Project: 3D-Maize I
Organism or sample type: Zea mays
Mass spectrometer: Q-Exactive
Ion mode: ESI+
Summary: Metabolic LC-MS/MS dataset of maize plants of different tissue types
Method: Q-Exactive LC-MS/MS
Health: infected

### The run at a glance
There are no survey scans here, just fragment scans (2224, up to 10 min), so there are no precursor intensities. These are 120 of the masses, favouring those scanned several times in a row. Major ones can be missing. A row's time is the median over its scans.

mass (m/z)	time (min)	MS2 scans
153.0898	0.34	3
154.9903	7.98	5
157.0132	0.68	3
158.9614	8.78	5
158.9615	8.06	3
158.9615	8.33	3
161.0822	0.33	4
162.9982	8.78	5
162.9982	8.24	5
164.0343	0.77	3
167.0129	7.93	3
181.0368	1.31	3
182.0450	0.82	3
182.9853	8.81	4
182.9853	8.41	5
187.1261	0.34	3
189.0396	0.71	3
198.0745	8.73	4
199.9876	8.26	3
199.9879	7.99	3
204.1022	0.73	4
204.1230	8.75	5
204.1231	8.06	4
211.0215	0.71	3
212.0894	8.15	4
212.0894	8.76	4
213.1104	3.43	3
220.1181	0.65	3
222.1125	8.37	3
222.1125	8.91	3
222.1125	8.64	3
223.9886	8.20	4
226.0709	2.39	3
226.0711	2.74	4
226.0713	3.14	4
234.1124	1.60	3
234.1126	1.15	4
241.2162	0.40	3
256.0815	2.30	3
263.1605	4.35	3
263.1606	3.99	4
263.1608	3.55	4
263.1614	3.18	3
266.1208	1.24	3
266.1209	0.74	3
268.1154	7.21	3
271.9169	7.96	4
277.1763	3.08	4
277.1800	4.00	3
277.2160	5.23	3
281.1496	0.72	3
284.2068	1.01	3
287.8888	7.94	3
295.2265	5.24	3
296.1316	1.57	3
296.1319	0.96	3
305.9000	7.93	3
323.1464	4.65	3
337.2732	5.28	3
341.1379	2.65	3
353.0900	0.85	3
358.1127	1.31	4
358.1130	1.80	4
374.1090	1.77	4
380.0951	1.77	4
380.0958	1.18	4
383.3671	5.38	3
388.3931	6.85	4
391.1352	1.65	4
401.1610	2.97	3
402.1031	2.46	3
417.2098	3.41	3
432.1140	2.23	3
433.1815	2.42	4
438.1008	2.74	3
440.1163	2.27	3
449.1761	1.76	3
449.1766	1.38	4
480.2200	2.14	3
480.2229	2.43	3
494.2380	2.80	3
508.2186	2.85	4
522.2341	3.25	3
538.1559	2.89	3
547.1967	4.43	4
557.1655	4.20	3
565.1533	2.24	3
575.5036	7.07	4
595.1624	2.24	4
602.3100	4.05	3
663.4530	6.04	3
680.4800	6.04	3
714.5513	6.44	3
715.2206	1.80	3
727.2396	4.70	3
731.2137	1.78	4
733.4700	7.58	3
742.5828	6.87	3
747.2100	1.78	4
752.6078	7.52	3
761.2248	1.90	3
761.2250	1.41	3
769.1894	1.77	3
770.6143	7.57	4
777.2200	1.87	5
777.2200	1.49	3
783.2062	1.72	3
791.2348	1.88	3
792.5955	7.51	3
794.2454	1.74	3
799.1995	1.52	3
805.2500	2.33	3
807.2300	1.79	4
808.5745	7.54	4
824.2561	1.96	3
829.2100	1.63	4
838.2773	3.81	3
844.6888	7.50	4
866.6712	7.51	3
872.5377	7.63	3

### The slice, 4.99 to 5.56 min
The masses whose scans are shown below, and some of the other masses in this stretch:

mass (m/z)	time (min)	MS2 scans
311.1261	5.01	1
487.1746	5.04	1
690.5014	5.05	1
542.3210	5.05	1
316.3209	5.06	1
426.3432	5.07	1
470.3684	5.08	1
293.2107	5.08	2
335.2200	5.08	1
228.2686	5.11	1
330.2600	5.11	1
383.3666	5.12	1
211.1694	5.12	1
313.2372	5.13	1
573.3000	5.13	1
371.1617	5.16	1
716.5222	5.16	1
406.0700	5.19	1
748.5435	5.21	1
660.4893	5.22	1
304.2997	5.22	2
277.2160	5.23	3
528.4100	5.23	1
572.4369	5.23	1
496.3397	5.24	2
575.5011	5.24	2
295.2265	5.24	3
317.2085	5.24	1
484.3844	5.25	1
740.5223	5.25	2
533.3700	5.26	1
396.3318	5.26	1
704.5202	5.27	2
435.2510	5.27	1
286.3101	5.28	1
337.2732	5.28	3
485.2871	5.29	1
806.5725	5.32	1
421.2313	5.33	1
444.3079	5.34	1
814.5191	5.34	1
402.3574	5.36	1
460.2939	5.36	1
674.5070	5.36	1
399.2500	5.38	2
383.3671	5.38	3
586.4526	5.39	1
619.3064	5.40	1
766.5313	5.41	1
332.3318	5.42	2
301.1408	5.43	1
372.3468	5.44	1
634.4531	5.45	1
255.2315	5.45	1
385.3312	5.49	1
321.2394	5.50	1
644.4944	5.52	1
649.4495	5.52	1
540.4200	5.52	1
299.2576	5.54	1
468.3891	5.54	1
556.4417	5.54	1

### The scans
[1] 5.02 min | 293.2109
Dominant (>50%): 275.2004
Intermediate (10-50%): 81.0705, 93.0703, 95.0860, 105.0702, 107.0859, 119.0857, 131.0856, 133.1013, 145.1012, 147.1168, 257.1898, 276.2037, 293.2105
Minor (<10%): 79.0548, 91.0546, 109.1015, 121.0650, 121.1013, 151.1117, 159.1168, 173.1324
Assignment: Ion C18H29O3+, likely [M+H]+ of C18H28O3; structure open.
Possible structures for C18H28O3 [M+H]+ (probability): 11% 10-OPDA, CCC=CCC1C=CC(=O)C1CCCCCCCC(=O)O | 11% 8-[3-oxo-2-[(E)-pent-2-enyl]cyclopenten-1-yl]octanoic acid, CCC=CCC1=C(CCCCCCCC(=O)O)CCC1=O | 78% not listed
Fragment ions: 79.0548 C6H7+ | 81.0705 C6H9+ | 91.0546 C7H7+ | 93.0703 C7H9+ | 95.0860 C7H11+ (loss of C11H18O3) | 105.0702 C8H9+ (loss of C10H20O3) | 107.0859 C8H11+ (loss of C10H18O3) | 109.1015 C8H13+ (loss of C10H16O3) | 119.0857 C9H11+ (loss of C9H18O3) | 121.0650 C8H9O+ (loss of C10H20O2) | 121.1013 C9H13+ (loss of C9H16O3) | 131.0856 C10H11+ (loss of C8H18O3) | 133.1013 C10H13+ (loss of C8H16O3) | 145.1012 C11H13+ (loss of C7H16O3) | 147.1168 C11H15+ (loss of C7H14O3) | 151.1117 C10H15O+ (loss of C8H14O2) | 159.1168 C12H15+ (loss of C6H14O3) | 173.1324 C13H17+ (loss of C5H12O3) | 257.1898 C18H25O+ (loss of 2 H2O) | 275.2004 C18H27O2+ (loss of H2O) | 293.2105 C18H29O3+ precursor

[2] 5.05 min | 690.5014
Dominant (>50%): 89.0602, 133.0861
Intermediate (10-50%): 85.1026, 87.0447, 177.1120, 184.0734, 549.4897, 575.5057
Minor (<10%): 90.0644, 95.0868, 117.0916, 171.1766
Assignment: Composition C33H72NO13+; not identified further.
Fragment ions: 87.0447 C4H7O2+ | 89.0602 C4H9O2+ | 95.0868 C7H11+ | 117.0916 C6H13O2+ | 133.0861 C6H13O3+ | 177.1120 C8H17O4+

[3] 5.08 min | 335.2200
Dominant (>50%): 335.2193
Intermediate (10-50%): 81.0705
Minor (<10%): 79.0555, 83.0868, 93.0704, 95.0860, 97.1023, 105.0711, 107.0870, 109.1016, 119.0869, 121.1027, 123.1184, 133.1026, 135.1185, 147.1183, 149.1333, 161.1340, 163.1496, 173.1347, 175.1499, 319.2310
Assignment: By mass alone: 149.1333 C11H17+, 109.1016 C8H13+, 95.0860 C7H11+, 93.0704 C7H9+, 81.0705 C6H9+. Ranked ion formulas (unconfirmed): C20H31O4+ 0.18. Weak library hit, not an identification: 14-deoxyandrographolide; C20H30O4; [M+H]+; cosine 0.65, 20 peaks.

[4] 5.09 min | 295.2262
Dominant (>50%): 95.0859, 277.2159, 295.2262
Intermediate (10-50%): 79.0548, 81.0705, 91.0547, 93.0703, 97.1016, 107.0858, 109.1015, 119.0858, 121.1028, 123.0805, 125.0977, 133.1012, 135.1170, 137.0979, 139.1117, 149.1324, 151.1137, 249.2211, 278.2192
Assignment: Composition C18H31O3+; not identified further.
Fragment ions: 79.0548 C6H7+ | 81.0705 C6H9+ | 91.0547 C7H7+ | 93.0703 C7H9+ | 95.0859 C7H11+ | 97.1016 C7H13+ (loss of C11H18O3) | 107.0858 C8H11+ (loss of C10H20O3) | 109.1015 C8H13+ (loss of C10H18O3) | 119.0858 C9H11+ (loss of C9H20O3) | 123.0805 C8H11O+ (loss of C10H20O2) | 133.1012 C10H13+ (loss of C8H18O3) | 135.1170 C10H15+ (loss of C8H16O3) | 139.1117 C9H15O+ (loss of C9H16O2) | 149.1324 C11H17+ (loss of C7H14O3) | 249.2211 C17H29O+ (loss of CH2O2) | 277.2159 C18H29O2+ (loss of H2O) | 295.2262 C18H31O3+ precursor

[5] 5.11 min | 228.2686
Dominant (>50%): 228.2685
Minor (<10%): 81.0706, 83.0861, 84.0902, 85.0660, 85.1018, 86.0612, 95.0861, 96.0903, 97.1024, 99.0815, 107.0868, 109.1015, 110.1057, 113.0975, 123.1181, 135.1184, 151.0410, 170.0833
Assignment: Composition C15H34N+; not identified further.

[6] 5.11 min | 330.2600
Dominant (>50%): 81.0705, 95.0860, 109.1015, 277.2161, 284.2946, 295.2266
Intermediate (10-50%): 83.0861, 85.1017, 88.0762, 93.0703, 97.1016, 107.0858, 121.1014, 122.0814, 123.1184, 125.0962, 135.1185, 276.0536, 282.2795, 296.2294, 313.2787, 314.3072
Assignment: By mass alone: 122.0814 C4H12NO3+, 121.1014 C9H13+, 109.1015 C8H13+, 107.0858 C8H11+, 97.1016 C7H13+, 95.0860 C7H11+, 93.0703 C7H9+, 88.0762 C4H10NO+, 85.1017 C6H13+, 83.0861 C6H11+, 81.0705 C6H9+. Formula: undetermined. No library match.

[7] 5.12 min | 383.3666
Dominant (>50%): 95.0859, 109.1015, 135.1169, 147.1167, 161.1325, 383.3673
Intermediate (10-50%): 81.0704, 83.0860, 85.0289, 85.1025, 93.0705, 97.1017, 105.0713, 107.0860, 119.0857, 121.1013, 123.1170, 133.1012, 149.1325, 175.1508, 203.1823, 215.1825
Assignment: By mass alone: 161.1325 C12H17+, 149.1325 C11H17+, 147.1167 C11H15+, 135.1169 C10H15+, 133.1012 C10H13+, 123.1170 C9H15+, 121.1013 C9H13+, 119.0857 C9H11+, 109.1015 C8H13+, 107.0860 C8H11+, 97.1017 C7H13+, 95.0859 C7H11+, 93.0705 C7H9+, 85.0289 C4H5O2+, 83.0860 C6H11+, 81.0704 C6H9+. Formula: undetermined. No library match.

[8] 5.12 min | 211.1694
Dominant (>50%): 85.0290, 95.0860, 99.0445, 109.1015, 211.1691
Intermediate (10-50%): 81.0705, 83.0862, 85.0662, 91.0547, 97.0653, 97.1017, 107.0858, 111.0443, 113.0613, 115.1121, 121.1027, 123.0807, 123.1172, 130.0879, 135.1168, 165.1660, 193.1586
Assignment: Ion C13H23O2+, likely [M+H]+ of C13H22O2; structure open.
Fragment ions: 81.0705 C6H9+ (loss of C7H14O2) | 83.0862 C6H11+ (loss of C7H12O2) | 85.0290 C4H5O2+ (loss of C9H18) | 91.0547 C7H7+ | 95.0860 C7H11+ (loss of C6H12O2) | 97.0653 C6H9O+ (loss of C7H14O) | 97.1017 C7H13+ (loss of C6H10O2) | 99.0445 C5H7O2+ (loss of C8H16) | 107.0858 C8H11+ (loss of C5H12O2) | 109.1015 C8H13+ (loss of C5H10O2) | 111.0443 C6H7O2+ (loss of C7H16) | 115.1121 C7H15O+ (loss of C6H8O) | 123.0807 C8H11O+ (loss of C5H12O) | 123.1172 C9H15+ (loss of C4H8O2) | 135.1168 C10H15+ (loss of C3H8O2) | 193.1586 C13H21O+ (loss of H2O) | 211.1691 C13H23O2+ precursor

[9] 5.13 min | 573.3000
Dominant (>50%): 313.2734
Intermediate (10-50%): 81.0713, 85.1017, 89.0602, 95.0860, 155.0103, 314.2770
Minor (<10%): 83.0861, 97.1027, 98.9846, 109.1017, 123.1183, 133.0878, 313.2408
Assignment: Probably LPI 16:0, C25H49O12P, as [M+H]+.
Fragment ions: 83.0861 C6H11+ | 85.1017 C6H13+ | 89.0602 C4H9O2+ | 95.0860 C7H11+ | 98.9846 H4O4P+ | 109.1017 C8H13+ | 155.0103 C3H8O5P+ | 313.2734 C19H37O3+

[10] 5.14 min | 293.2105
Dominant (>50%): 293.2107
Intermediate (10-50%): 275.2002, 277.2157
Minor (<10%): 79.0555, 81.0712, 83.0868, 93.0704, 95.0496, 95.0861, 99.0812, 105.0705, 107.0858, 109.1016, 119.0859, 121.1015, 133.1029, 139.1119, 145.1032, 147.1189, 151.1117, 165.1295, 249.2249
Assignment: Composition C18H29O3+; not identified further.

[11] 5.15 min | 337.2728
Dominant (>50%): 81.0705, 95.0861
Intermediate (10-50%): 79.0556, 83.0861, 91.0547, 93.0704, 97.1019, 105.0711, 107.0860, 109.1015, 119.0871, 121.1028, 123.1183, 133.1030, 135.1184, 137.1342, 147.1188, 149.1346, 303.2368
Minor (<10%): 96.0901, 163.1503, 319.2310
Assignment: Ranked ion formulas (unconfirmed): C21H37O3+ 0.61. If C21H37O3+: assigned ions: 109.1015 C8H13+, 107.0860 C8H11+, 105.0711 C8H9+, 97.1019 C7H13+, 95.0861 C7H11+, 93.0704 C7H9+, 91.0547 C7H7+, 83.0861 C6H11+, 81.0705 C6H9+. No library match.

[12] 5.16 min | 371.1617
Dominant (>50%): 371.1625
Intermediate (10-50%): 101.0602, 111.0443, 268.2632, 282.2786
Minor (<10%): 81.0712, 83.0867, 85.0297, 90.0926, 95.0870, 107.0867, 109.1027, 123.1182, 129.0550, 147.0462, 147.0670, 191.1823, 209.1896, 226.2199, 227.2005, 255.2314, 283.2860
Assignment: By mass alone: 147.0670 C7H7N4+, 129.0550 C6H9O3+, 111.0443 C6H7O2+, 101.0602 C5H9O2+. Formula: undetermined. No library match.

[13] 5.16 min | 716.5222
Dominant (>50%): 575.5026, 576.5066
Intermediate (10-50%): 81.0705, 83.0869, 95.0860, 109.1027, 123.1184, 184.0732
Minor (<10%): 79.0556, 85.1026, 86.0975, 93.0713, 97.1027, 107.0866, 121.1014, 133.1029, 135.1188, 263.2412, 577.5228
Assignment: Composition C39H75NO8P+; not identified further. Likely class: Glycerophospholipids.
Fragment ions: 81.0705 C6H9+ | 86.0975 C5H12N+ | 95.0860 C7H11+ | 107.0866 C8H11+ | 121.1014 C9H13+ | 184.0732 C5H15NO4P+ | 575.5026 C37H67O4+ (loss of C2H8NO4P) | 577.5228 C37H69O4+ (loss of C2H6NO4P)

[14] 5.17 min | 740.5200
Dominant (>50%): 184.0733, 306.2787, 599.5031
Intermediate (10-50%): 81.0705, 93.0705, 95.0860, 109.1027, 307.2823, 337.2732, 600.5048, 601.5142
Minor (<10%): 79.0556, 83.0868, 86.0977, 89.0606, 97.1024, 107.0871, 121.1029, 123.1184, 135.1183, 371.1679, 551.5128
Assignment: Composition C41H75NO8P+; not identified further.
Fragment ions: 81.0705 C6H9+ | 93.0705 C7H9+ | 95.0860 C7H11+ | 97.1024 C7H13+ | 184.0733 C5H15NO4P+ | 306.2787 C20H36NO+ | 337.2732 C21H37O3+ | 599.5031 C39H67O4+ (loss of C2H8NO4P)

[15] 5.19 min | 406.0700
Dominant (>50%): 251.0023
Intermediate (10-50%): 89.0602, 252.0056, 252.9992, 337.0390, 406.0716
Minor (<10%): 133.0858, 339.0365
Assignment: [M+H]+ of C19H17Cl2N3O3, probably Difenoconazole, CC1COC(Cn2cncn2)(c2ccc(Oc3ccc(Cl)cc3)cc2Cl)O1. Likely class: Benzene and substituted derivatives.
Possible structures for C19H17Cl2N3O3 [M+H]+ (probability): 88% Difenoconazole, CC1COC(Cn2cncn2)(c2ccc(Oc3ccc(Cl)cc3)cc2Cl)O1 | 12% not listed
Fragment ions: 251.0023 C13H9Cl2O+ (loss of C6H9N3O2) | 406.0716 C19H18Cl2N3O3+ precursor

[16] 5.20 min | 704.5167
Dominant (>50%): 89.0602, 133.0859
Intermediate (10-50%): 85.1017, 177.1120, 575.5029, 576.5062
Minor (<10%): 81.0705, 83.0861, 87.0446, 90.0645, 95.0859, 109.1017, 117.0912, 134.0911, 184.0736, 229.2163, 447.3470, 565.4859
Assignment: Tentatively CCCCCCCCCCOCCOCCOCCOCCOCCOCCOCCOCCOCCOCCOCCOCCO or a related isomer (C34H70O13, [M+NH4]+).
Fragment ions: 81.0705 C6H9+ | 83.0861 C6H11+ | 85.1017 C6H13+ | 87.0446 C4H7O2+ | 89.0602 C4H9O2+ | 95.0859 C7H11+ | 109.1017 C8H13+ | 117.0912 C6H13O2+ | 133.0859 C6H13O3+ | 177.1120 C8H17O4+ | 229.2163 C14H29O2+

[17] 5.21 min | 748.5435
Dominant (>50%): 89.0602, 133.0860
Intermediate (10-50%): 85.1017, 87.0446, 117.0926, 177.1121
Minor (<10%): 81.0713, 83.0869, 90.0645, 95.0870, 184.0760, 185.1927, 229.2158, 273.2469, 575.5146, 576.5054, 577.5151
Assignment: Tentatively CCCCCCCCCCOCCOCCOCCOCCOCCOCCOCCOCCOCCOCCOCCOCCOCCO or a related isomer (C36H74O14, [M+NH4]+). Likely class: Organooxygen compounds. This scan alone may not settle the call.
Fragment ions: 85.1017 C6H13+ | 87.0446 C4H7O2+ | 89.0602 C4H9O2+ | 133.0860 C6H13O3+ | 177.1121 C8H17O4+ | 184.0760 C12H10NO+ | 229.2158 C14H29O2+

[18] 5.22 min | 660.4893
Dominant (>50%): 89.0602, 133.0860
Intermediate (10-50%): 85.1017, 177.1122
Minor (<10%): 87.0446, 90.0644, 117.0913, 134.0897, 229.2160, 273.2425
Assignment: Tentatively CCCCCCCCCCOCCOCCOCCOCCOCCOCCOCCOCCOCCOCCOCCO or a related isomer (C32H66O12, [M+NH4]+). Likely class: Organooxygen compounds.
Fragment ions: 85.1017 C6H13+ | 87.0446 C4H7O2+ | 89.0602 C4H9O2+ | 117.0913 C6H13O2+ | 133.0860 C6H13O3+ | 177.1122 C8H17O4+ | 229.2160 C14H29O2+ | 273.2425 C16H33O3+

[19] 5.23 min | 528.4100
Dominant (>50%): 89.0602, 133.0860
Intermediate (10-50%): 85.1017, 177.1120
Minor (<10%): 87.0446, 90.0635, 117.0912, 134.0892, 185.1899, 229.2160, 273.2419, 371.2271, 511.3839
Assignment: Tentatively CCCCCCCCCCOCCOCCOCCOCCOCCOCCOCCOCCO or a related isomer (C26H54O9, [M+NH4]+). Likely class: Organooxygen compounds.
Fragment ions: 85.1017 C6H13+ | 87.0446 C4H7O2+ | 89.0602 C4H9O2+ | 117.0912 C6H13O2+ | 133.0860 C6H13O3+ | 177.1120 C8H17O4+ | 185.1899 C12H25O+ | 229.2160 C14H29O2+ | 273.2419 C16H33O3+ | 371.2271 C16H35O9+ (loss of C10H23N) | 511.3839 C26H55O9+ (loss of NH3)

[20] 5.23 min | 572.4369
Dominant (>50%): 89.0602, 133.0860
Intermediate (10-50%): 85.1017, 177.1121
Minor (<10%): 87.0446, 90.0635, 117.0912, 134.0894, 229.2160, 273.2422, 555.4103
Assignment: Tentatively CCCCCCCCCCOCCOCCOCCOCCOCCOCCOCCOCCOCCO or a related isomer (C28H58O10, [M+NH4]+).
Fragment ions: 85.1017 C6H13+ | 87.0446 C4H7O2+ | 89.0602 C4H9O2+ | 117.0912 C6H13O2+ | 133.0860 C6H13O3+ | 177.1121 C8H17O4+ | 229.2160 C14H29O2+ | 273.2422 C16H33O3+ | 555.4103 C28H59O10+ (loss of NH3)

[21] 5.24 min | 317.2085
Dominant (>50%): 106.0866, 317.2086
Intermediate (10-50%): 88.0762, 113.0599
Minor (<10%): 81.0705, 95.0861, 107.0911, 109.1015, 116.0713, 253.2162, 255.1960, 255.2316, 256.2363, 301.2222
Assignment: Tentative composition C18H30NaO3+. This scan alone may not settle the call.

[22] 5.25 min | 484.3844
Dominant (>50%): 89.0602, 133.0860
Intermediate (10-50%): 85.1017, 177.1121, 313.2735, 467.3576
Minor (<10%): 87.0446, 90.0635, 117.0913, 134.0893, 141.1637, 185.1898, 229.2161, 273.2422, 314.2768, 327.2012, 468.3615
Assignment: Tentatively CCCCCCCCCCOCCOCCOCCOCCOCCOCCOCCO or a related isomer (C24H50O8, [M+NH4]+). Likely class: Organooxygen compounds.
Fragment ions: 85.1017 C6H13+ | 87.0446 C4H7O2+ | 89.0602 C4H9O2+ | 117.0913 C6H13O2+ | 133.0860 C6H13O3+ | 141.1637 C10H21+ | 177.1121 C8H17O4+ | 185.1898 C12H25O+ | 229.2161 C14H29O2+ | 327.2012 C14H31O8+ (loss of C10H23N) | 467.3576 C24H51O8+ (loss of NH3)

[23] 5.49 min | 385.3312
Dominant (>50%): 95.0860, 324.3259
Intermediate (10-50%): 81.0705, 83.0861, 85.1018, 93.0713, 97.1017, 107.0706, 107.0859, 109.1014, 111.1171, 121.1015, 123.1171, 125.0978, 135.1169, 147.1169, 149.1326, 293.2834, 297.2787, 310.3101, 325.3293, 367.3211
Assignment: Losses from the precursor: H2O to 367.3211. By mass alone: 149.1326 C11H17+, 147.1169 C11H15+, 135.1169 C10H15+, 123.1171 C9H15+, 121.1015 C9H13+, 111.1171 C8H15+, 109.1014 C8H13+, 107.0859 C8H11+, 107.0706 C4H11O3+, 97.1017 C7H13+, 95.0860 C7H11+, 85.1018 C6H13+, 83.0861 C6H11+, 81.0705 C6H9+. Formula: undetermined. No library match.

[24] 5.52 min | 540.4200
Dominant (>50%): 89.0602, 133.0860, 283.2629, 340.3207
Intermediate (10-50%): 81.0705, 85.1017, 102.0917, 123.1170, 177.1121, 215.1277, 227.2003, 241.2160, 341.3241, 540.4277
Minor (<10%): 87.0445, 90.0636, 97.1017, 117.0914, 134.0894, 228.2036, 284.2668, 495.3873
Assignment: By mass alone: 123.1170 C9H15+, 117.0914 C6H13O2+, 102.0917 C5H12NO+, 97.1017 C7H13+, 89.0602 C4H9O2+, 87.0445 C4H7O2+, 85.1017 C6H13+, 81.0705 C6H9+. Formula: undetermined. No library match.

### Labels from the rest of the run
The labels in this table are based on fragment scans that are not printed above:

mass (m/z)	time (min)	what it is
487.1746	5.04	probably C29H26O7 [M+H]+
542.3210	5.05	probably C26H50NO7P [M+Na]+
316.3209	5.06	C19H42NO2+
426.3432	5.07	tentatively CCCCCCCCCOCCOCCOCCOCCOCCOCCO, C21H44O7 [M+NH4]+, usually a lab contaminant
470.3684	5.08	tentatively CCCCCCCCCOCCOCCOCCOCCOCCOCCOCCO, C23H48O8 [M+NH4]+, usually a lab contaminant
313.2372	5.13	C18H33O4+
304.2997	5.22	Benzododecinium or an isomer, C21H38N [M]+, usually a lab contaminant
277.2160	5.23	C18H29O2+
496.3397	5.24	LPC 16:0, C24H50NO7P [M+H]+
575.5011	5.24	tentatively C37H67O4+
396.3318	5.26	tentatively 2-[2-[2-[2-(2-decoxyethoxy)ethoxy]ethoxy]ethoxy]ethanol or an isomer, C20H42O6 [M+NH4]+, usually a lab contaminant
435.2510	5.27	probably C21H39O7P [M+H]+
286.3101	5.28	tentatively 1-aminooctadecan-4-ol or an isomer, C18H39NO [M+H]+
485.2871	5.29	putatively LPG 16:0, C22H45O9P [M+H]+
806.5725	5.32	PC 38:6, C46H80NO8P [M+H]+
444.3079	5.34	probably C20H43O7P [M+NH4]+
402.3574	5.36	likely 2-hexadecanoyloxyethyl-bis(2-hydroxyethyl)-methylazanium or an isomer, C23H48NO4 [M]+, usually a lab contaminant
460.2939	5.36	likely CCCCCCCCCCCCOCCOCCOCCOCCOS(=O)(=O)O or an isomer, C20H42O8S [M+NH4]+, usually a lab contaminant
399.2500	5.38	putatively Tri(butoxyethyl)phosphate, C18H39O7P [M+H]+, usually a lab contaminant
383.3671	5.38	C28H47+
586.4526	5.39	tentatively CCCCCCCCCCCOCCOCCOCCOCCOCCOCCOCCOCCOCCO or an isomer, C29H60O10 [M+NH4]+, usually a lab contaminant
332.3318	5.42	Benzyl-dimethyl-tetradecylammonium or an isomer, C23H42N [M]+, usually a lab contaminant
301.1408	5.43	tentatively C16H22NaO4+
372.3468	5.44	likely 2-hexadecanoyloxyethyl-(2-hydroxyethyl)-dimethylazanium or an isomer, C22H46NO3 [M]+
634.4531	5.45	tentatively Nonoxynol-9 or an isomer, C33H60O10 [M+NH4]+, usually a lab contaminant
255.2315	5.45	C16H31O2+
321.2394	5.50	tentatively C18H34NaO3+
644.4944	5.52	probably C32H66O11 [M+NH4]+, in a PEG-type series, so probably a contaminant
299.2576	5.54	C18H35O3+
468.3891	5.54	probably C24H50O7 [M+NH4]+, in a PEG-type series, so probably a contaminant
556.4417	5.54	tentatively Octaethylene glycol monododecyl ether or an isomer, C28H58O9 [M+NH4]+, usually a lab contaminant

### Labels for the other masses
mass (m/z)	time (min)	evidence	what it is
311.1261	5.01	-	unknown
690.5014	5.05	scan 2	C33H72NO13+
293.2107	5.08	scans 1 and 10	probably C18H28O3 [M+H]+
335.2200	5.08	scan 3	unknown
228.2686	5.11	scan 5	probably C15H34N+
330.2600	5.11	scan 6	unknown
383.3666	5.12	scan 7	unknown
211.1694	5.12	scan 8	probably C13H22O2 [M+H]+
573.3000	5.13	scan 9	likely LPI 16:0, C25H49O12P [M+H]+
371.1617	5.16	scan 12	unknown
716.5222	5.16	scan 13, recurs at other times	C39H75NO8P+ (perhaps background, or a peak's tail)
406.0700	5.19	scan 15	likely Difenoconazole, C19H17Cl2N3O3 [M+H]+
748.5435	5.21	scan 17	tentatively CCCCCCCCCCOCCOCCOCCOCCOCCOCCOCCOCCOCCOCCOCCOCCOCCO or an isomer, C36H74O14 [M+NH4]+, usually a lab contaminant
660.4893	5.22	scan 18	tentatively CCCCCCCCCCOCCOCCOCCOCCOCCOCCOCCOCCOCCOCCOCCO or an isomer, C32H66O12 [M+NH4]+, usually a lab contaminant
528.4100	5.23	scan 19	tentatively CCCCCCCCCCOCCOCCOCCOCCOCCOCCOCCOCCO or an isomer, C26H54O9 [M+NH4]+, usually a lab contaminant
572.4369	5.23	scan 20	tentatively CCCCCCCCCCOCCOCCOCCOCCOCCOCCOCCOCCOCCO or an isomer, C28H58O10 [M+NH4]+, usually a lab contaminant
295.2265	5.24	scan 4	C18H31O3+
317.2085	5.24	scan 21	tentatively C18H30NaO3+
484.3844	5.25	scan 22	tentatively CCCCCCCCCCOCCOCCOCCOCCOCCOCCOCCO or an isomer, C24H50O8 [M+NH4]+, usually a lab contaminant
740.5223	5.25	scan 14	C41H75NO8P+
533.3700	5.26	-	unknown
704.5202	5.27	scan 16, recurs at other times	tentatively CCCCCCCCCCOCCOCCOCCOCCOCCOCCOCCOCCOCCOCCOCCOCCO or an isomer, C34H70O13 [M+NH4]+, usually a lab contaminant (perhaps background, or a peak's tail)
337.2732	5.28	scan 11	unknown
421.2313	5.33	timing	probably [M+Na]+ of the molecule that gives 399.2500 (putatively Tri(butoxyethyl)phosphate), usually a lab contaminant
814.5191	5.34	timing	probably [2M+NH4]+ of the molecule that gives 399.2500 (putatively Tri(butoxyethyl)phosphate), usually a lab contaminant
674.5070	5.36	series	likely a PEG-type polymer or detergent, in a series 44.026 Da apart in neutral mass
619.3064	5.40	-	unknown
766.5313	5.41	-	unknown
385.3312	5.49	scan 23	unknown
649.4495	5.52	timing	probably [M+Na]+ of the molecule that gives 644.4944 (C32H66O11), in a PEG-type series, so probably a contaminant
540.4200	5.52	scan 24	unknown

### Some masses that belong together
- At 5.38 min, 3 masses probably come from one molecule, putatively Tri(butoxyethyl)phosphate (C18H39O7P), usually a lab contaminant: 399.2500 [M+H]+, 421.2313 [M+Na]+ and 814.5191 [2M+NH4]+.
- At 5.52 min, 2 masses probably come from one molecule, C32H66O11, in a PEG-type series, so probably a contaminant: 644.4944 [M+NH4]+ and 649.4495 [M+Na]+.